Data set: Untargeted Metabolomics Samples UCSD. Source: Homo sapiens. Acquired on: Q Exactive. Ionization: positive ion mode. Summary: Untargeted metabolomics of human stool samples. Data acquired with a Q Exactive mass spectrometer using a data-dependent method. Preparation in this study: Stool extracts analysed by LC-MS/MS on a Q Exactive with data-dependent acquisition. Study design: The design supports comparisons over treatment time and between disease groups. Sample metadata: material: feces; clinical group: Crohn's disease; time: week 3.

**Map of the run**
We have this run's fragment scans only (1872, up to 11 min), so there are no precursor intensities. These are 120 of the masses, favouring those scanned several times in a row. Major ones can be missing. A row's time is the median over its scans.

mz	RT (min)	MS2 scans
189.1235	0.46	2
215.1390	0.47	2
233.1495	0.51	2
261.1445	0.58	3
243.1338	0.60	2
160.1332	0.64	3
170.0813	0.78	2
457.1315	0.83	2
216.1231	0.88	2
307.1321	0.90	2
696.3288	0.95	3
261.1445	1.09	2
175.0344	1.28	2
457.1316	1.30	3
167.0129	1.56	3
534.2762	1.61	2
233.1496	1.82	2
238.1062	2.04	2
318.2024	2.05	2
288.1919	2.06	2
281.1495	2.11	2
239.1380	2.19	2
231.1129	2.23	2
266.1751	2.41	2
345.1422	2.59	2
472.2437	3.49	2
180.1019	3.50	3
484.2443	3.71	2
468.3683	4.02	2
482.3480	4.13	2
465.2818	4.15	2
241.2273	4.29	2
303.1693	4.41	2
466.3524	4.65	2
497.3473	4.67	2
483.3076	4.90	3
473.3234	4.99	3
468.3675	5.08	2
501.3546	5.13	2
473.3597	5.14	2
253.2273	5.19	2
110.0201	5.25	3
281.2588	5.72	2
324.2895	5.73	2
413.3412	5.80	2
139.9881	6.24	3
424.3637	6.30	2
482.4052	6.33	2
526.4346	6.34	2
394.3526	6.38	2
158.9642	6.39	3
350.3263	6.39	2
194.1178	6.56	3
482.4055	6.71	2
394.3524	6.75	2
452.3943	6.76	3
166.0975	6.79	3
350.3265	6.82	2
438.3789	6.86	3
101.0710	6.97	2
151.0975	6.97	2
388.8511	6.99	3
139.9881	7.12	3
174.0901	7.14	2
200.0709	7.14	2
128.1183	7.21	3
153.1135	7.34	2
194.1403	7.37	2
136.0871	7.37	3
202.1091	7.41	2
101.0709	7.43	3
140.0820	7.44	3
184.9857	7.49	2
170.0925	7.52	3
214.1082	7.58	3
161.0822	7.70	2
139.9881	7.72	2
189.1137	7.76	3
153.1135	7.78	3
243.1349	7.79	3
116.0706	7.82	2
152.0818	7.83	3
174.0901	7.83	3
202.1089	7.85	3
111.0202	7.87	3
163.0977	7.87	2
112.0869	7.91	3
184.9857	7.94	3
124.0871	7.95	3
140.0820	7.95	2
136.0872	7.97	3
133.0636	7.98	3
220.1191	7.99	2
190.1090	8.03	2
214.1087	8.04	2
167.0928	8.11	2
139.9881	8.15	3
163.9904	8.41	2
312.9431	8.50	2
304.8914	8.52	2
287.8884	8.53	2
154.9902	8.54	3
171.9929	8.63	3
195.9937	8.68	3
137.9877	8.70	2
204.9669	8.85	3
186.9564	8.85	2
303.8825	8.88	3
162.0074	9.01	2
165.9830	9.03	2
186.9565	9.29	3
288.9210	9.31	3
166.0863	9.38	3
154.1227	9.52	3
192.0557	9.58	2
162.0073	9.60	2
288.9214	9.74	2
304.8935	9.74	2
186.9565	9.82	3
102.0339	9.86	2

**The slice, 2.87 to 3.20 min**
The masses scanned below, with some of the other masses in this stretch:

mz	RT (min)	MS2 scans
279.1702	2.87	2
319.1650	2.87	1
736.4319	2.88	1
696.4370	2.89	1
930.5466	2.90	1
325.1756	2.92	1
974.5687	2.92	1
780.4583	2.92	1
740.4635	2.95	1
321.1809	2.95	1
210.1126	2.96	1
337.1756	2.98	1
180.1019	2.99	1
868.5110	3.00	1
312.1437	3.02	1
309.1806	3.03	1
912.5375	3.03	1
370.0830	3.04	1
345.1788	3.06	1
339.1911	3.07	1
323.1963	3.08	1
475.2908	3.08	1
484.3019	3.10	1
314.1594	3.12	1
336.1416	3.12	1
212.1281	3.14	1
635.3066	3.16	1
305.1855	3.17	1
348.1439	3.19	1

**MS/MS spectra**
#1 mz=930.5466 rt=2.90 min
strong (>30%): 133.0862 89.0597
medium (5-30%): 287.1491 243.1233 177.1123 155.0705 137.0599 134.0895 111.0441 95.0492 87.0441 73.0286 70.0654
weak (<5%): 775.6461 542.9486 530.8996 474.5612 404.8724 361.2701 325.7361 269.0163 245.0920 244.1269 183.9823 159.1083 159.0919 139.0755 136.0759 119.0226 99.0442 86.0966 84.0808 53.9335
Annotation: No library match. No confident formula. Small ions: 133.0862 C6H13O3+, 111.0441 C6H7O2+, 95.0492 C6H7O+, 89.0597 C4H9O2+, 87.0441 C4H7O2+.

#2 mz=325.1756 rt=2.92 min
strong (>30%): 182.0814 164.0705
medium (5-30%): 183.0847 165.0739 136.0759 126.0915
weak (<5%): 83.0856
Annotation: Tentative composition C16H25N2O5+. Another ion of the same compound would help confirm this. Estimated probability 0.77.

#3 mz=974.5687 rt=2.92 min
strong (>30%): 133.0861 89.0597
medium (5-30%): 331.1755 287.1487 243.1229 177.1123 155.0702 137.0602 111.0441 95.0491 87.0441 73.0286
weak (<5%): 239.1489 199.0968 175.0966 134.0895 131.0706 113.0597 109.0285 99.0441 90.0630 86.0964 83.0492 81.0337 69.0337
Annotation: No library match. No confident formula. Small ions: 133.0861 C6H13O3+, 111.0441 C6H7O2+, 95.0491 C6H7O+, 89.0597 C4H9O2+, 87.0441 C4H7O2+.

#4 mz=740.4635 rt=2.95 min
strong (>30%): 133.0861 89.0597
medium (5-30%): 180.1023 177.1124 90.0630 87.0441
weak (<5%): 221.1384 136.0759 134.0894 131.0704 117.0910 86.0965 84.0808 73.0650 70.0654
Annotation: Fragments: 133.0861 C6H13O3+, 89.0597 C4H9O2+. Likely HO-PEG16-OH, OCCOCCOCCOCCOCCOCCOCCOCCOCCOCCOCCOCCOCCOCCOCCOCCO (C32H66O17, [M+NH4]+). Estimated probability 0.82. Class: Organooxygen compounds.
Ranked candidates for C32H66O17 [M+NH4]+:
HO-PEG16-OH, OCCOCCOCCOCCOCCOCCOCCOCCOCCOCCOCCOCCOCCOCCOCCOCCO (0.82)
something else (0.18)

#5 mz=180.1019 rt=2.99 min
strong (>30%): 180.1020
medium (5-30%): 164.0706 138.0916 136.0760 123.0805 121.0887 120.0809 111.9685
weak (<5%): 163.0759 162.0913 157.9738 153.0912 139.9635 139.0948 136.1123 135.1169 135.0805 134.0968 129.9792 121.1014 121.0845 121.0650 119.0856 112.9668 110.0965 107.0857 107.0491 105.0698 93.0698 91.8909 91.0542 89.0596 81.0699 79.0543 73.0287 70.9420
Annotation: Composition C10H14NO2+; not identified further. Estimated probability 1.00.

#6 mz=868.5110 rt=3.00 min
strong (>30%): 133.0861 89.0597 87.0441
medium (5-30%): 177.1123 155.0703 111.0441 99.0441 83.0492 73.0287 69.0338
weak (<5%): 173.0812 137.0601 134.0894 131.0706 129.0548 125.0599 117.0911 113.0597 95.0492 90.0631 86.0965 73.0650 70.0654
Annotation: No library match. No confident formula. Small ions: 133.0861 C6H13O3+, 99.0441 C5H7O2+, 89.0597 C4H9O2+, 87.0441 C4H7O2+, 69.0338 C4H5O+.

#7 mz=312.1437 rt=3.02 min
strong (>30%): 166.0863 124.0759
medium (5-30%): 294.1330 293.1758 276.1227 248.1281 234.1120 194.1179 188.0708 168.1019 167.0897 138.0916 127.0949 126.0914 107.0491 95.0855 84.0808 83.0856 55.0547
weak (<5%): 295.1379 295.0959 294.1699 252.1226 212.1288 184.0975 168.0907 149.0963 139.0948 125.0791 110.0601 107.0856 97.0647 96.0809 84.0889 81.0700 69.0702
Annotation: Peaks explained: 166.0863 C9H12NO2+, 124.0759 C7H10NO+. Composition C15H22NO6+; not identified further. Estimated probability 1.00.
Ranked candidates for C15H21NO6 [M+H]+:
Domoic acid, CC(=CC=CC(C)C(=O)O)C1CNC(C(=O)O)C1CC(=O)O (0.10)
something else (0.90)

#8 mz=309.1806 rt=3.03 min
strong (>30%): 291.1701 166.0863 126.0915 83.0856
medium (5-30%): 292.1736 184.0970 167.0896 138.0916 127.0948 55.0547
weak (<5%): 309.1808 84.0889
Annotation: Tentative composition C16H25N2O4+. Another ion of the same compound would help confirm this. Estimated probability 0.57.

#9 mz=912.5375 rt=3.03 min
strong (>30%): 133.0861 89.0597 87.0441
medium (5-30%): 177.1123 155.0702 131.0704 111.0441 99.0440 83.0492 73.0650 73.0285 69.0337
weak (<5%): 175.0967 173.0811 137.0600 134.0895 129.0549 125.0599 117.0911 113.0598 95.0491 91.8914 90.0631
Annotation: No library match. No confident formula. Small ions: 155.0702 C8H11O3+, 133.0861 C6H13O3+, 99.0440 C5H7O2+, 89.0597 C4H9O2+, 87.0441 C4H7O2+.

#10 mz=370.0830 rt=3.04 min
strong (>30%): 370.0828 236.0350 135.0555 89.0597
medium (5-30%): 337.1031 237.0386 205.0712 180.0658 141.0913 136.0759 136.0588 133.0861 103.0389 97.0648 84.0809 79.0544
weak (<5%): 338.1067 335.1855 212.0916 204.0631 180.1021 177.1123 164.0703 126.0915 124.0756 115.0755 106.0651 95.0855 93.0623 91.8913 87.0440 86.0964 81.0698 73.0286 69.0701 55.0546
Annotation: Assigned ions: 141.0913 C8H13O2+, 135.0555 C7H7N2O+. Ion C16H15F3N3O2S+, likely [M+H]+ of C16H14F3N3O2S; structure open. Estimated probability 0.74. Class: Benzimidazoles.
Ranked candidates for C16H14F3N3O2S [M+H]+:
Cc1c(OCC(F)(F)F)ccnc1CSc1nc2c(O)cccc2[nH]1 (0.21)
Cc1c(OCC(F)(F)F)ccnc1CSc1nc2ccc(O)cc2[nH]1 (0.09)
something else (0.70)

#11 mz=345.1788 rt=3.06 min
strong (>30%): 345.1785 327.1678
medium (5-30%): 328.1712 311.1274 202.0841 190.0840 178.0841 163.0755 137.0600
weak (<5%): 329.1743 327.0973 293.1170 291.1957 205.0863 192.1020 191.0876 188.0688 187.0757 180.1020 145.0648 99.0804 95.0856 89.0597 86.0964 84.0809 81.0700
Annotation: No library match. Formula candidates: C17H26N2NaO4+ 0.16. Precursor loses H2O to 327.1678. Small ions: 137.0600 C8H9O2+.

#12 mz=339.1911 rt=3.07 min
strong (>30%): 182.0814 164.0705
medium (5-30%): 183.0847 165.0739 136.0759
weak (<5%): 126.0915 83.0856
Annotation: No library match. Formula candidates: C17H27N2O5+ 0.72. Top candidate: [M+H]+ of C17H26N2O5. If C17H27N2O5+: peaks explained: 182.0814 C9H12NO3+, 164.0705 C9H10NO2+, 136.0759 C8H10NO+, 126.0915 C7H12NO+.

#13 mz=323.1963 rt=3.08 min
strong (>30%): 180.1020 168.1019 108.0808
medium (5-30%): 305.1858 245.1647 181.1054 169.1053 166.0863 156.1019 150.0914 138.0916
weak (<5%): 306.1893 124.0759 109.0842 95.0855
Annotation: Assigned product ions: 180.1020 C10H14NO2+, 168.1019 C9H14NO2+, 108.0808 C7H10N+. Tentative composition C17H27N2O4+. Estimated probability 0.64.

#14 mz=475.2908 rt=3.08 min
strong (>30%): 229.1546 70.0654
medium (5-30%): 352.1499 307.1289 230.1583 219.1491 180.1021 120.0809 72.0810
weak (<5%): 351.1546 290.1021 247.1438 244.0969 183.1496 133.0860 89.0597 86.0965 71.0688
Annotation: Fragments: 229.1546 C11H21N2O3+, 70.0654 C4H8N+. Ion C25H39N4O5+, likely [M+H]+ of C25H38N4O5; structure open. Estimated probability 0.99. Class: Polypeptides.
Ranked candidates for C25H38N4O5 [M+H]+:
CCC(C)C(NC(=O)C1CCCN1C(=O)C(Cc1ccccc1)NC(=O)C(N)C(C)C)C(=O)O (in silico) (0.08)
CC(C)CC(NC(=O)C1CCCN1C(=O)C(Cc1ccccc1)NC(=O)C(N)C(C)C)C(=O)O (in silico) (0.07)
something else (0.85)

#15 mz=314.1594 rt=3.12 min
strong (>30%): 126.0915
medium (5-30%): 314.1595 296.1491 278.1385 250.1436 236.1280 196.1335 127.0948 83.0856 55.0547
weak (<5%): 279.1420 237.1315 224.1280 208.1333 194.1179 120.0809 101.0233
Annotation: Composition C15H24NO6+; not identified further. Estimated probability 0.97. Class: Carboxylic acids and derivatives.

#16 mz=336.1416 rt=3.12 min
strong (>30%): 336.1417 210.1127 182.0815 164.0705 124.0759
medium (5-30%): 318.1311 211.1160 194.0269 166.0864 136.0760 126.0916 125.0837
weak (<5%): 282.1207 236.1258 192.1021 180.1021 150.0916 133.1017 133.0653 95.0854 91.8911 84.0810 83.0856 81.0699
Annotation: Composition C15H23NNaO6+; not identified further. Another ion of the same compound would help confirm this. Estimated probability 0.95.

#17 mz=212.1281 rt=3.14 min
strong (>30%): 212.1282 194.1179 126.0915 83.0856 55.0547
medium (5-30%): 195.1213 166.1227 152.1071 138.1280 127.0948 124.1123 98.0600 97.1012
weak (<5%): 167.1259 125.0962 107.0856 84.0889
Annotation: Peaks explained: 194.1179 C11H16NO2+, 166.1227 C10H16NO+, 138.1280 C9H16N+, 126.0915 C7H12NO+, 83.0856 C6H11+, 55.0547 C4H7+. Composition C11H18NO3+; not identified further. Estimated probability 1.00.

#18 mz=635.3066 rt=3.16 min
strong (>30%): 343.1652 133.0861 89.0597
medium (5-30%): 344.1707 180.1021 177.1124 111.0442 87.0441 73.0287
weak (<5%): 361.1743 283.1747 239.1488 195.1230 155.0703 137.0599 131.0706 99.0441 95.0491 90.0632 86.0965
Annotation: Tentative composition C34H43N4O8+. This spectrum alone may not be enough to confirm it. Estimated probability 0.75.

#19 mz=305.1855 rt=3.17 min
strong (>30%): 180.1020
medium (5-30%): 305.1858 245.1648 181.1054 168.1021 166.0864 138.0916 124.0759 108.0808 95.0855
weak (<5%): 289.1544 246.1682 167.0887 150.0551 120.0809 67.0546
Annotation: Composition C17H25N2O3+; not identified further. Estimated probability 0.98.

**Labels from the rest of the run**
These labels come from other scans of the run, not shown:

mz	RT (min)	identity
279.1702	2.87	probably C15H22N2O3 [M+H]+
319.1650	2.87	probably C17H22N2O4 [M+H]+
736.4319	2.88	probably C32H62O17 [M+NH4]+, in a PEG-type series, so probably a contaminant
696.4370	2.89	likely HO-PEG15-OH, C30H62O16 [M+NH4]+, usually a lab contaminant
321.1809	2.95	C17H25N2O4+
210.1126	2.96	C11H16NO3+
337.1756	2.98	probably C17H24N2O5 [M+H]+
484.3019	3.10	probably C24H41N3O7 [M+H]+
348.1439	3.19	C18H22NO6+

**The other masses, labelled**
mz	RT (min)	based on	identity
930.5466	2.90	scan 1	no label
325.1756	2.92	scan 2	tentatively C16H25N2O5+
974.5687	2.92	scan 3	no label
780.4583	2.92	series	likely a PEG-type polymer or detergent, one of a series with steps of C2H4O
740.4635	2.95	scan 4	likely HO-PEG16-OH, C32H66O17 [M+NH4]+, usually a lab contaminant
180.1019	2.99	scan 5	C10H14NO2+
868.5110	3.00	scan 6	no label
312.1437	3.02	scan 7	C15H22NO6+
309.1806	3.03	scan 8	tentatively C16H25N2O4+
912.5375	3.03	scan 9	no label
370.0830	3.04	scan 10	probably C16H14F3N3O2S [M+H]+
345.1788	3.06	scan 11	no label
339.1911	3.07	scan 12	no label
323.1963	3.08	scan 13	tentatively C17H27N2O4+
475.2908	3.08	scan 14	probably C25H38N4O5 [M+H]+
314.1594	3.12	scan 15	C15H24NO6+
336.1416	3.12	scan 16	probably C15H23NNaO6+
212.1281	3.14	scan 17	C11H18NO3+
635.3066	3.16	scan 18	tentatively C34H43N4O8+
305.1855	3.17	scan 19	C17H25N2O3+